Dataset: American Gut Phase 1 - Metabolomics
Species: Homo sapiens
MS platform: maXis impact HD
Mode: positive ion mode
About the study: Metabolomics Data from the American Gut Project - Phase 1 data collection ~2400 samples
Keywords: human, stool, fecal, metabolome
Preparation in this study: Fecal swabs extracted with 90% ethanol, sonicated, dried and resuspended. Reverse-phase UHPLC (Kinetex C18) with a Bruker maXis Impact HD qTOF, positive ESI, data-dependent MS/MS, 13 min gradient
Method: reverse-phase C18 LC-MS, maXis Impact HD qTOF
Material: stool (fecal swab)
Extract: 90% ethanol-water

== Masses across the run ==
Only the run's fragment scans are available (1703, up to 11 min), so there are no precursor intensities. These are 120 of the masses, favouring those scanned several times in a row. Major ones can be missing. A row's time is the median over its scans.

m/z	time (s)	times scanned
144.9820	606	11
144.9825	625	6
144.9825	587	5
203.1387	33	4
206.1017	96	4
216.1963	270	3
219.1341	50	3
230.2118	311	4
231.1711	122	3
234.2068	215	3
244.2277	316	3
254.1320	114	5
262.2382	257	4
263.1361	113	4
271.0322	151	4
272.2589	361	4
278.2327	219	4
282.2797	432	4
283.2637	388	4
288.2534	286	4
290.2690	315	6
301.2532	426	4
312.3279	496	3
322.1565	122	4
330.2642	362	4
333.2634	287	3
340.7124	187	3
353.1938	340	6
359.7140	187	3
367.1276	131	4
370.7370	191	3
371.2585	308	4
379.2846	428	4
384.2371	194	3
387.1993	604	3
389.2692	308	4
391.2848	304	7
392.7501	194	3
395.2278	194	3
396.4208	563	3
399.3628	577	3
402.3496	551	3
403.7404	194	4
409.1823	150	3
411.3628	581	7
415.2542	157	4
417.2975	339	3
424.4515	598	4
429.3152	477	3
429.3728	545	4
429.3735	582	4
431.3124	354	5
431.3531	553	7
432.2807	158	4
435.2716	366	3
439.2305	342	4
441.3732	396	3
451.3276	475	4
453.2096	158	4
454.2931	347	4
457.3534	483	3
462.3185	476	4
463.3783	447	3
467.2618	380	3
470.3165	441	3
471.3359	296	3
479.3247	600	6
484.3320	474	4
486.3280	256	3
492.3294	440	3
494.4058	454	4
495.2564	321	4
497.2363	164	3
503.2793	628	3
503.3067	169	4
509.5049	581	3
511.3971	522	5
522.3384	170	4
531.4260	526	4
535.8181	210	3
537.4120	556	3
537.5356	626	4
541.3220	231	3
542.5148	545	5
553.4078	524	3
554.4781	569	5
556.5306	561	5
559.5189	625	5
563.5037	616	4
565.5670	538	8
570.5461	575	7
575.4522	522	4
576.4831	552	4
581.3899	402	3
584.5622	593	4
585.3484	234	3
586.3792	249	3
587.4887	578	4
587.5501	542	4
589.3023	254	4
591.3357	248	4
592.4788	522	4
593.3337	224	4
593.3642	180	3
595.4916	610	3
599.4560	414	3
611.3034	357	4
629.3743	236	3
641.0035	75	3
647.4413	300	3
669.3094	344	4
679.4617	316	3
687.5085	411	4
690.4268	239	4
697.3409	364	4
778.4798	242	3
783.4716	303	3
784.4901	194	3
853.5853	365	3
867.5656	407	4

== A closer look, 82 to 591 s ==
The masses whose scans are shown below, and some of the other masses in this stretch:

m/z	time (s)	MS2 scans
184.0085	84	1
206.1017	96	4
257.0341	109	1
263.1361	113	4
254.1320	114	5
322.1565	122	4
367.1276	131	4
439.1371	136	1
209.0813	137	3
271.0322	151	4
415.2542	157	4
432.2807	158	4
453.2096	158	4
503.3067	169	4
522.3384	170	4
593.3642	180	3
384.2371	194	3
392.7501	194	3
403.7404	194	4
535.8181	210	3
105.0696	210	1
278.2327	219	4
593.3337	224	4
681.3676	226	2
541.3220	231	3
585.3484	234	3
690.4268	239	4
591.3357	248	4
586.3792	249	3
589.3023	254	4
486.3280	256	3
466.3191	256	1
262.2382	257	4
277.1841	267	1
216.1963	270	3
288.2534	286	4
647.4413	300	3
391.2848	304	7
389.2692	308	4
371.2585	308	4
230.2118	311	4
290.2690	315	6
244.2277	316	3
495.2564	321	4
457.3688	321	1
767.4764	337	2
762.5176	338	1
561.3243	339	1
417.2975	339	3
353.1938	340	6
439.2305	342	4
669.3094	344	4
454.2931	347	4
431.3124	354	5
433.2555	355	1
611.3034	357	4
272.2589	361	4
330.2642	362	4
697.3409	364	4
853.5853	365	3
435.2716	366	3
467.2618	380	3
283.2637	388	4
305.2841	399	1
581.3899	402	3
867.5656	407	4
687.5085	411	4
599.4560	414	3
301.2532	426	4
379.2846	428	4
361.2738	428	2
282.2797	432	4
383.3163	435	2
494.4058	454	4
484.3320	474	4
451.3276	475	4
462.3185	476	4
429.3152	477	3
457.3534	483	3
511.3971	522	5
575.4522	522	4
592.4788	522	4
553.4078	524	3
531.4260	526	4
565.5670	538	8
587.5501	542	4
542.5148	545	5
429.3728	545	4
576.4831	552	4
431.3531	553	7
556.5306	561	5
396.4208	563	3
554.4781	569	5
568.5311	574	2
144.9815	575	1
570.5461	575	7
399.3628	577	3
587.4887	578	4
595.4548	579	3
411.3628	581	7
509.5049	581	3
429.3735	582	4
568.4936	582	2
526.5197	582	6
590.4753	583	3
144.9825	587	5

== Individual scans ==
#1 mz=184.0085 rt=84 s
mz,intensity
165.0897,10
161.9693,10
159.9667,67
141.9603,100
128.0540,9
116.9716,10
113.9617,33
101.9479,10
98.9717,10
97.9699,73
Likely inorganic or metal-containing ion.

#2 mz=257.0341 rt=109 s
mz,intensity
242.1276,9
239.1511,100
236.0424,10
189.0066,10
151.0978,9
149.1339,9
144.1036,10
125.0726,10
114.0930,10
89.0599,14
Small ions: 89.0599 C4H9O2+.

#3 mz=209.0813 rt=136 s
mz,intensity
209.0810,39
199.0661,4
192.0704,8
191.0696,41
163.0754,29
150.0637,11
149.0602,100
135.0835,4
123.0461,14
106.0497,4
C11H13O4+; most likely C11H12O4 as [M+H]+. No structure assigned. This scan alone may not settle the call.
Chance of each structure for C11H12O4 [M+H]+:
  15% 5-(3,4-Dihydroxybenzyl)-4,5-dihydrofuran-2(3H)-one, O=C1CCC(Cc2ccc(O)c(O)c2)O1
  4% 5-[(2,3-dihydroxyphenyl)methyl]oxolan-2-one, O=C1CCC(Cc2cccc(O)c2O)O1
  81% other
Peaks:
  209.0810: C11H13O4+ precursor
  191.0696: C11H11O3+ (H2O lost)
  163.0754: C10H11O2+ (CH2O2 lost)
  149.0602: C9H9O2+ (C2H4O2 lost)

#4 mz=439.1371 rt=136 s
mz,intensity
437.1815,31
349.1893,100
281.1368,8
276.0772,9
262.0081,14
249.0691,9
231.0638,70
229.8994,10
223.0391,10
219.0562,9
Comes out with scan 3, and together they fit one molecule, C11H12O4, as [M+H]+ there and [2M+Na]+ here. So this ion is probably C22H24NaO8+.

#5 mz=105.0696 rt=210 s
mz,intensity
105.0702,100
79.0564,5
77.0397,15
Ion formula probably C8H9+. May be an in-source fragment.

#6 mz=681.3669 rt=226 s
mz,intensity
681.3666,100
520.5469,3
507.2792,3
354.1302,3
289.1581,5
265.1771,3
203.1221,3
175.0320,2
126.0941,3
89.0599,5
Formula C38H45FN8O3 ([M+H]+), rings plus double bonds: 20. No structure assigned.
Peaks:
  681.3666: C38H46FN8O3+ precursor
  203.1221: C14H16F+

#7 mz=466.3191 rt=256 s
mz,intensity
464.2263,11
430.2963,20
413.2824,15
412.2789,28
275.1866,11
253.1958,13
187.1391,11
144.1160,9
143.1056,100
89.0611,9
The ion is C26H44NO6+. Class: Steroids and steroid derivatives. This scan alone may not settle the call.
Chance of each structure for C26H43NO6 [M+H]+:
  8% glycocholic acid, CC(CCC(=O)NCC(=O)O)C1CCC2C3C(O)CC4CC(O)CCC4(C)C3CC(O)C12C
  7% glycohyocholic acid, CC(CCC(=O)NCC(=O)O)C1CCC2C3C(O)C(O)C4CC(O)CCC4(C)C3CCC12C
  4% CC(CCC(=O)NCC(=O)O)C1CCC2C3CC(O)C4C(O)CCCC4(C)C3CC(O)C12C
  4% CC(CCC(=O)NCC(=O)O)C1CCC2C3(O)CCC4CC(O)CCC4(C)C3CC(O)C12C
  77% other
Peaks:
  430.2963: C26H40NO4+ (2 H2O lost)
  412.2789: C23H40O6+•
  275.1866: C17H25NO2+•
  253.1958: C19H25+
  143.1056: C8H15O2+

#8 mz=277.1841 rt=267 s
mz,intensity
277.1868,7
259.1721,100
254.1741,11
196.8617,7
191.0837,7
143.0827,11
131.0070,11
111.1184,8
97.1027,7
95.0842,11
Losses from the precursor: H2O to 259.1721. Tentative formulas, best first: C14H29O3S+ 0.12.

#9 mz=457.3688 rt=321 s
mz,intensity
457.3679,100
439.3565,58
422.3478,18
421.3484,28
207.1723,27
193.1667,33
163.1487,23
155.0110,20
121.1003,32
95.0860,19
The ion is C30H49O3+.

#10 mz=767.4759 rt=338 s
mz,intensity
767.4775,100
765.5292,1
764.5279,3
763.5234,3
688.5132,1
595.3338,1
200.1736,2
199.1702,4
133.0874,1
Ion formula probably C36H72NaO15+. This scan alone may not settle the call.

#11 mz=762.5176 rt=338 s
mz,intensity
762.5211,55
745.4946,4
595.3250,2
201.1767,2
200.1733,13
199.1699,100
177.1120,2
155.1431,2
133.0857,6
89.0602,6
[M+NH4]+ of C36H72O15, probably CCCCCCCCCC(=O)OCCOCCOCCOCCOCCOCCOCCOCCOCCOCCOCCOCCOCCO. Class: Fatty Acyls.
Chance of each structure for C36H72O15 [M+NH4]+:
  73% CCCCCCCCCC(=O)OCCOCCOCCOCCOCCOCCOCCOCCOCCOCCOCCOCCOCCO
  27% other
Peaks:
  762.5211: C36H76NO15+ precursor
  745.4946: C36H73O15+ (NH3 lost)
  199.1699: C12H23O2+ from *CCOC(=O)CCCCCCCCC
  133.0857: C6H13O3+ from *CCOCCOCCO
  89.0602: C4H9O2+ from *CCOCCO

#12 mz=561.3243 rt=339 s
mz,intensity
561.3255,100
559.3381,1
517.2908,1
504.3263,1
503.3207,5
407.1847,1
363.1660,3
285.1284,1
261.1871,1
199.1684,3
Tentatively CCCCCCCCCC(=O)OCCOCCOCCOCCOCCOCCOCCOCC(=O)O (C26H50O11, [M+Na]+).
Chance of each structure for C26H50O11 [M+Na]+:
  60% CCCCCCCCCC(=O)OCCOCCOCCOCCOCCOCCOCCOCC(=O)O
  40% other
Peaks:
  561.3255: C26H50NaO11+ precursor
  363.1660: C16H27O9+
  199.1684: C12H23O2+

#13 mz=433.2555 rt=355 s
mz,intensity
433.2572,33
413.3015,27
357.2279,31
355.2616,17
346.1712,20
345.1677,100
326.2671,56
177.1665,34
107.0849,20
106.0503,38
Small ions: 107.0849 C8H11+, 106.0503 C3H8NO3+.

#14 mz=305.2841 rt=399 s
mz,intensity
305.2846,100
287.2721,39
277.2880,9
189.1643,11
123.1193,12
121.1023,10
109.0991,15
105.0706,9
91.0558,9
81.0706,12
The ion is C21H37O+.
Peaks:
  305.2846: C21H37O+ precursor
  287.2721: C21H35+ (H2O lost)
  277.2880: C20H37+ (CO lost)
  189.1643: C14H21+
  105.0706: C8H9+
  81.0706: C6H9+

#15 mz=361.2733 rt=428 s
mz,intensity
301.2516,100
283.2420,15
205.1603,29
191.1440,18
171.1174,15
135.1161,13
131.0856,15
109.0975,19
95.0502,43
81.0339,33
The ion is C23H37O3+.
Chance of each structure for C23H36O3 [M+H]+:
  7% 3alpha-Acetyloxy-5alpha-pregnan-20-one, CC(=O)OC1CCC2(C)C(CCC3C2CCC2(C)C(C(C)=O)CCC32)C1
  5% CCC1CC(=O)CC2CCC3C4CCC(OC(C)=O)C4(C)CCC3C12C
  3% CCC1(OC(C)=O)CCC2(C)C(CCC3C4CCC(=O)C4(C)CCC32)C1
  85% other
Peaks:
  301.2516: C21H33O+ (C2H4O2 lost)
  283.2420: C21H31+ (C2H6O3 lost)
  171.1174: C13H15+
  135.1161: C10H15+
  131.0856: C10H11+
  81.0339: C5H5O+

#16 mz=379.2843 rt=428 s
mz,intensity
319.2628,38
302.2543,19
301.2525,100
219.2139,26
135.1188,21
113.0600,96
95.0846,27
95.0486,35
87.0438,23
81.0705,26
The ion is C23H39O4+.
Peaks:
  319.2628: C21H35O2+ (C2H4O2 lost)
  301.2525: C21H33O+ (C2H6O3 lost)
  113.0600: C6H9O2+
  95.0846: C7H11+
  95.0486: C6H7O+
  87.0438: C4H7O2+
  81.0705: C6H9+

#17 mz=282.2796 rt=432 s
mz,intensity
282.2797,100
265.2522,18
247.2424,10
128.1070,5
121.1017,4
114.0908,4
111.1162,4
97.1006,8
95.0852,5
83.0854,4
The ion is C18H36NO+. Class: Fatty Acyls.
Peaks:
  282.2797: C18H36NO+ precursor
  265.2522: C18H33O+ (NH3 lost)
  247.2424: C18H31+ (H2O + NH3 lost)
  128.1070: C7H14NO+
  121.1017: C9H13+
  114.0908: C6H12NO+
  111.1162: C8H15+
  97.1006: C7H13+
  95.0852: C7H11+
  83.0854: C6H11+

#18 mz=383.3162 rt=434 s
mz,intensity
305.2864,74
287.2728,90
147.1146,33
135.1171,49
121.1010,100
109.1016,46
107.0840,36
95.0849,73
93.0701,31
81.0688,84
Level 3: related to the [M+H]+ ion of Avocadene 2-acetate, C=CCCCCCCCCCCCC(O)CC(CO)OC(C)=O, with +C4H6 (+54.0470 Da). That gives C23H42O4 ([M+H]+). The formula is firmer than the structure.
Peaks:
  287.2728: C21H35+
  135.1171: C10H15+
  121.1010: C9H13+
  109.1016: C8H13+
  95.0849: C7H11+
  93.0701: C7H9+
  81.0688: C6H9+

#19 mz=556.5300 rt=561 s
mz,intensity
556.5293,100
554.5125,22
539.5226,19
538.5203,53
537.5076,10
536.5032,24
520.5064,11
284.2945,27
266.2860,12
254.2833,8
C34H70NO4+; most likely C34H69NO4 as [M+H]+. No structure assigned. Class: Sphingolipids.
Peaks:
  556.5293: C34H70NO4+ precursor
  538.5203: C34H68NO3+ (H2O lost)
  520.5064: C34H66NO2+ (2 H2O lost)
  284.2945: C18H38NO+
  254.2833: C17H36N+

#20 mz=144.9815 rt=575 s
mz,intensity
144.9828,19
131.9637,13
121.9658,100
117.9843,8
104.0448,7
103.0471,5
Ion formula probably C2H7ClO3P+. This scan alone may not settle the call. Some main peaks are unassigned, so the spectrum may be mixed.

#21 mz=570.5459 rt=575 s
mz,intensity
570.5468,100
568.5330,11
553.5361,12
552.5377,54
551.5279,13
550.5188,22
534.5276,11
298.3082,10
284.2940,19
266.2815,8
The ion is C35H72NO4+. This scan alone may not settle the call.

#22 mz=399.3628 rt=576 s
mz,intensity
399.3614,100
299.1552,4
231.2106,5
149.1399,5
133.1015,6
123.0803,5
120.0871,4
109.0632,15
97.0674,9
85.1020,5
Ion formula probably C28H47O+.

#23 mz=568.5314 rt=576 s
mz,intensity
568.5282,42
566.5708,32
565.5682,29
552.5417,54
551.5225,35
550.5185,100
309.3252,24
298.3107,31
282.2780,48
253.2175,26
Likely the lipid Cer 35:1;O3 (C35H69NO4, [M+H]+).

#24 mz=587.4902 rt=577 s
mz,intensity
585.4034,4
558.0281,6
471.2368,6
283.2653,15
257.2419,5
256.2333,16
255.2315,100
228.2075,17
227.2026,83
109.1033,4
Ion formula probably C34H67O7+. This scan alone may not settle the call.

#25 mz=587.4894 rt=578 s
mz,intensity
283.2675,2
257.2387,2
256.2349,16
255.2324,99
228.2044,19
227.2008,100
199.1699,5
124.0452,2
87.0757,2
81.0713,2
Ion formula probably C34H67O7+. This scan alone may not settle the call.
Peaks:
  255.2324: C16H31O2+
  227.2008: C14H27O2+
  199.1699: C12H23O2+

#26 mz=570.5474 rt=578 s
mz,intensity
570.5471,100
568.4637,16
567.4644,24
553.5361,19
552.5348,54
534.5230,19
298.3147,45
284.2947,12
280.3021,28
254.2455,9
Likely the lipid Cer 35:0;O3 (C35H71NO4, [M+H]+).

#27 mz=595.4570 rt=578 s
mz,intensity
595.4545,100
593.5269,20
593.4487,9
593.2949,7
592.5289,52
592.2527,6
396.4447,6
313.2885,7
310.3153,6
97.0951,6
Ion formula probably C35H63O7+.

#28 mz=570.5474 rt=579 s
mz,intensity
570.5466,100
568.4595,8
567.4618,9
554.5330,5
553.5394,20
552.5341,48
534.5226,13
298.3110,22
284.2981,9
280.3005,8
C35H72NO4+; most likely C35H71NO4 as [M+H]+. No structure assigned. Class: Sphingolipids.
Peaks:
  570.5466: C35H72NO4+ precursor
  552.5341: C35H70NO3+ (H2O lost)
  534.5226: C35H68NO2+ (2 H2O lost)
  298.3110: C19H40NO+
  280.3005: C19H38N+

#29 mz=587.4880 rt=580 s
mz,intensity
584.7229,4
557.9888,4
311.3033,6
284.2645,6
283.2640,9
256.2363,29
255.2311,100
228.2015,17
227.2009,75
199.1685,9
Ion formula probably C34H67O7+. This scan alone may not settle the call.
Peaks:
  283.2640: C18H35O2+
  255.2311: C16H31O2+
  227.2009: C14H27O2+
  199.1685: C12H23O2+

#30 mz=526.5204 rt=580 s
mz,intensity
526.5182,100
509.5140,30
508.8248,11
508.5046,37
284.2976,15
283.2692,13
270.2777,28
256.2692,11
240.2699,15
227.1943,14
Ion formula probably C33H68NO3+.

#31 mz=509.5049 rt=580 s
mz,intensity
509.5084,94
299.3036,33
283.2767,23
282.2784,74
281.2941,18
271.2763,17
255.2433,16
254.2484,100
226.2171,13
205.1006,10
Tentative formulas, best first: C32H65N2O2+ 0.77. The first would be C32H64N2O2 as [M+H]+. Assuming C32H65N2O2+: assigned ions: 299.3036 C18H39N2O+, 282.2784 C18H36NO+, 281.2941 C18H37N2+, 255.2433 C15H31N2O+, 254.2484 C16H32NO+, 226.2171 C14H28NO+.

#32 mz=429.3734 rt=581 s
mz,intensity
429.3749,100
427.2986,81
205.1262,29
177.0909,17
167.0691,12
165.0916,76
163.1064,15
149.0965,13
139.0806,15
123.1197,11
The ion is C29H49O2+.

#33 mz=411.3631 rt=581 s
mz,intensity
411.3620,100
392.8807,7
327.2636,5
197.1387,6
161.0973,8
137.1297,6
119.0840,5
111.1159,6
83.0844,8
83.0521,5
Ion formula probably C29H47O+. This scan alone may not settle the call.

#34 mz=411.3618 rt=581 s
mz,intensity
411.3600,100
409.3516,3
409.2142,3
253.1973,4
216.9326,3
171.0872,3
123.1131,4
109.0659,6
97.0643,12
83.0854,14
Ion formula probably C29H47O+.

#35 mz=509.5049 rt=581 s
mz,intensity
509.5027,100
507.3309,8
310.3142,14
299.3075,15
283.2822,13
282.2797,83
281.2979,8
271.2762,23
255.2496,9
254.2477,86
Ion formula probably C32H65N2O2+. This scan alone may not settle the call.
Chance of each structure for C32H64N2O2 [M+H]+:
  11% N-[2-(tetradecanoylamino)ethyl]hexadecanamide, CCCCCCCCCCCCCCCC(=O)NCCNC(=O)CCCCCCCCCCCCC
  3% N-[4-(tetradecanoylamino)butyl]tetradecanamide, CCCCCCCCCCCCCC(=O)NCCCCNC(=O)CCCCCCCCCCCCC
  86% other
Peaks:
  509.5027: C32H65N2O2+ precursor
  282.2797: C18H36NO+
  254.2477: C16H32NO+

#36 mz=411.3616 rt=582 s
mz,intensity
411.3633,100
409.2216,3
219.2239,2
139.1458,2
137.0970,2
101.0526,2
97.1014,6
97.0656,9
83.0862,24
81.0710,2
Ion formula probably C29H47O+. This scan alone may not settle the call.
Chance of each structure for C29H46O [M+H]+:
  11% Stigmasta-4,22-dien-3-one, CCC(C=CC(C)C1CCC2C3CCC4=CC(=O)CCC4(C)C3CCC12C)C(C)C
  7% CC(C)=C(C)CCC(C)C1CCC2C3C(C)CC4=CC(=O)CCC4(C)C3CCC12C
  3% C=C(CCC(C)C1CCC2C3CCC4=CC(=O)CCC4(C)C3CCC12C)C(C)(C)C
  3% CCC(=CCC(C)C)C(C)C1CCC2C3CCC4=CC(=O)CCC4(C)C3CCC12C
  76% other
Peaks:
  411.3633: C29H47O+ precursor
  97.1014: C7H13+
  97.0656: C6H9O+
  83.0862: C6H11+

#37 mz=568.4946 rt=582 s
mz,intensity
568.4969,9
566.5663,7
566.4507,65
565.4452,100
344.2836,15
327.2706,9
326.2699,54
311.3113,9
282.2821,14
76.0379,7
The ion is C34H66NO5+. This scan alone may not settle the call. Some main peaks are unassigned, so the spectrum may be mixed.

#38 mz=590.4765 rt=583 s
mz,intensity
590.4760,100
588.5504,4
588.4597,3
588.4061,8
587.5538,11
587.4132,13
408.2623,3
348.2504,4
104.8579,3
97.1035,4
Ion formula probably C34H65NNaO5+. This ion alone may not settle the call.

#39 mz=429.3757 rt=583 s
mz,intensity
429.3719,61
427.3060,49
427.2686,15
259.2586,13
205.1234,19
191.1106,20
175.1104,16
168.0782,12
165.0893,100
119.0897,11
The ion is C29H49O2+. This scan alone may not settle the call. Some main peaks are unassigned, so the spectrum may be mixed.

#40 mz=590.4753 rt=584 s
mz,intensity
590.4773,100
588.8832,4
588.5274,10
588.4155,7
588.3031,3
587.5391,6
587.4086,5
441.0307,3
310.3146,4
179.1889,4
Ion formula probably C34H65NNaO5+. This ion alone may not settle the call.

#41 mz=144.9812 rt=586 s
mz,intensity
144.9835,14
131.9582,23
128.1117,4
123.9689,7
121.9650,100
Ion formula probably C2H7ClO3P+. Some main peaks are unassigned, so the spectrum may be mixed.

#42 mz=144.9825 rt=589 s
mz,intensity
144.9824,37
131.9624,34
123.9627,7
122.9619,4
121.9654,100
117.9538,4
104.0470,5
Likely inorganic or metal-containing ion.

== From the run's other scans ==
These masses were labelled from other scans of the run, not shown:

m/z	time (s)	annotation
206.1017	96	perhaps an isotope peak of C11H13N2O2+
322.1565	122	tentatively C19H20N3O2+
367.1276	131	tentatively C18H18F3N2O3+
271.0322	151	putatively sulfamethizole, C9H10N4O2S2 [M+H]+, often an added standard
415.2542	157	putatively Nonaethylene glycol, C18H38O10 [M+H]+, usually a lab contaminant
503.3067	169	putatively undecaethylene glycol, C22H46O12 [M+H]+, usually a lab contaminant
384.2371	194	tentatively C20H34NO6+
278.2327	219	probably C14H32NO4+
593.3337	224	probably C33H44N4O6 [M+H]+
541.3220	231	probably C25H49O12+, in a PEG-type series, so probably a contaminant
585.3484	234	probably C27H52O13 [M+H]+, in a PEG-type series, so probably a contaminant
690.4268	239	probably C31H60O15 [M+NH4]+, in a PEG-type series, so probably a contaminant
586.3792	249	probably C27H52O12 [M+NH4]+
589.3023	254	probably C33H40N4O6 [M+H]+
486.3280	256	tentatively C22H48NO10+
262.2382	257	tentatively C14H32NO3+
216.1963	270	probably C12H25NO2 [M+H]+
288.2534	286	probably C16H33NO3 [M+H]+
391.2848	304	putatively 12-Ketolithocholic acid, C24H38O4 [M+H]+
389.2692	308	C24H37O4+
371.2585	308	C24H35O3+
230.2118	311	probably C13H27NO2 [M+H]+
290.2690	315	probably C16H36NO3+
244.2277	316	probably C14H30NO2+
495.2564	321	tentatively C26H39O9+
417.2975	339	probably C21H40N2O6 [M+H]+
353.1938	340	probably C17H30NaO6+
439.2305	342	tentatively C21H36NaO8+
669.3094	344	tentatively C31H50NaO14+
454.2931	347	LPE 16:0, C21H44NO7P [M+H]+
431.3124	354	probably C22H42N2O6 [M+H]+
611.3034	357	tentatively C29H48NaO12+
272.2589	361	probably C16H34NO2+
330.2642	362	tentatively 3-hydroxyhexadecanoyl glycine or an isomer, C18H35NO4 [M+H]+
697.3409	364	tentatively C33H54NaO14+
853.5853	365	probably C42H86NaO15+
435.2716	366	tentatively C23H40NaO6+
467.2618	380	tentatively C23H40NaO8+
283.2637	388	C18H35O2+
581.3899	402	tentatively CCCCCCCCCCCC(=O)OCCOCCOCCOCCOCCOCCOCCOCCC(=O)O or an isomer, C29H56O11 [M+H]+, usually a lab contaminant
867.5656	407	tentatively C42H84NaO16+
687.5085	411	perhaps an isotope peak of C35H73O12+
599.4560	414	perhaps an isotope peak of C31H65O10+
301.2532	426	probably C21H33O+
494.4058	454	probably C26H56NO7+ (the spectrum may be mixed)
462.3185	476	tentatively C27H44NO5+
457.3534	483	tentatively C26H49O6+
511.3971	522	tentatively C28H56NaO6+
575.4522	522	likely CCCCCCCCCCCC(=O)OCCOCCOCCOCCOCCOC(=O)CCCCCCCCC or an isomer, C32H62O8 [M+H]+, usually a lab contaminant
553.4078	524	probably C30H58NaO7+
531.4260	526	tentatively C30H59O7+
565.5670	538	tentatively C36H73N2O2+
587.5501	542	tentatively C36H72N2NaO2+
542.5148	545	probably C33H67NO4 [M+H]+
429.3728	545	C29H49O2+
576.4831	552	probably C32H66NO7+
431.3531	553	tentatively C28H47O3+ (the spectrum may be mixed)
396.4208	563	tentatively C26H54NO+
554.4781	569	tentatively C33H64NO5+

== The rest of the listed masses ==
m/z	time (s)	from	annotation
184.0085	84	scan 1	probably an inorganic or metal-containing ion
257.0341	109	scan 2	not assigned
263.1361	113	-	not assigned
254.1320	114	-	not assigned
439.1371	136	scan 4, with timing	probably [2M+Na]+ of the molecule that gives 209.0813 (C11H12O4)
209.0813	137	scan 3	probably C11H12O4 [M+H]+
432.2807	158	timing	probably [M+NH4]+ of the molecule that gives 415.2542 (putatively Nonaethylene glycol), usually a lab contaminant
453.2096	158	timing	probably [M+K]+ of the molecule that gives 415.2542 (putatively Nonaethylene glycol), usually a lab contaminant
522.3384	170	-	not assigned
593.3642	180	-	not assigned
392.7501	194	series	probably an ethoxylated polymer, one of a series 44.026 Da apart in neutral mass
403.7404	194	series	probably an ethoxylated polymer, one of a series 44.026 Da apart in neutral mass
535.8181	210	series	probably an ethoxylated polymer, one of a series 44.026 Da apart in neutral mass
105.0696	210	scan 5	tentatively C8H9+
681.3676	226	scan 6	probably C38H45FN8O3 [M+H]+
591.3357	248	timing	probably [M+Na]+ of the molecule that gives 586.3792 (C27H52O12)
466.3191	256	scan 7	probably C26H44NO6+
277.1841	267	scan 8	not assigned
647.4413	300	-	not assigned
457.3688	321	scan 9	probably C30H49O3+
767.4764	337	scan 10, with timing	probably [M+Na]+ of the molecule that gives 762.5176 (C36H72O15), usually a lab contaminant
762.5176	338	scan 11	likely CCCCCCCCCC(=O)OCCOCCOCCOCCOCCOCCOCCOCCOCCOCCOCCOCCOCCO, C36H72O15 [M+NH4]+, usually a lab contaminant
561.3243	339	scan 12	tentatively CCCCCCCCCC(=O)OCCOCCOCCOCCOCCOCCOCCOCC(=O)O, C26H50O11 [M+Na]+, usually a lab contaminant
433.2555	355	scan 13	not assigned
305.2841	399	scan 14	C21H37O+
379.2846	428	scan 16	C23H39O4+
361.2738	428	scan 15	C23H37O3+
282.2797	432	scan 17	C18H36NO+
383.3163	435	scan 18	probably C23H42O4 [M+H]+
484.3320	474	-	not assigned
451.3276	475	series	probably an ethoxylated polymer, one of a series 44.026 Da apart in neutral mass
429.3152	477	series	probably an ethoxylated polymer, one of a series 44.026 Da apart in neutral mass
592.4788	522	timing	probably [M+NH4]+ of the molecule that gives 575.4522 (C32H62O8), usually a lab contaminant
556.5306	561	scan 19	probably C34H69NO4 [M+H]+
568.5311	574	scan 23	likely Cer 35:1;O3, C35H69NO4 [M+H]+
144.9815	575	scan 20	tentatively C2H7ClO3P+ (the spectrum may be mixed)
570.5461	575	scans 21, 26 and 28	likely Cer 35:0;O3, C35H71NO4 [M+H]+
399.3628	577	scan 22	tentatively C28H47O+
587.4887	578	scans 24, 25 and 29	tentatively C34H67O7+
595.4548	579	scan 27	tentatively C35H63O7+
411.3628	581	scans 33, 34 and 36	tentatively C29H47O+
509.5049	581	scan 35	tentatively C32H65N2O2+
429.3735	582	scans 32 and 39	probably C29H49O2+
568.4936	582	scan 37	probably C34H66NO5+ (the spectrum may be mixed)
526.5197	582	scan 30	tentatively C33H68NO3+
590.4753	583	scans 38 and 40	tentatively C34H65NNaO5+
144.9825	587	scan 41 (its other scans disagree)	tentatively C2H7ClO3P+ (the spectrum may be mixed)

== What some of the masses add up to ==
- At 137 s, 2 masses probably come from one molecule, C11H12O4: 209.0813 [M+H]+ and 439.1371 [2M+Na]+.
- At 157 s, 3 masses probably come from one molecule, putatively Nonaethylene glycol (C18H38O10), usually a lab contaminant: 415.2542 [M+H]+, 432.2807 [M+NH4]+ and 453.2096 [M+K]+.
- At 249 s, 2 masses probably come from one molecule, C27H52O12: 586.3792 [M+NH4]+ and 591.3357 [M+Na]+.
- At 338 s, 2 masses probably come from one molecule, likely CCCCCCCCCC(=O)OCCOCCOCCOCCOCCOCCOCCOCCOCCOCCOCCOCCOCCO (C36H72O15), usually a lab contaminant: 762.5176 [M+NH4]+ and 767.4764 [M+Na]+.
- At 522 s, 2 masses probably come from one molecule, likely CCCCCCCCCCCC(=O)OCCOCCOCCOCCOCCOC(=O)CCCCCCCCC or an isomer (C32H62O8), usually a lab contaminant: 575.4522 [M+H]+ and 592.4788 [M+NH4]+.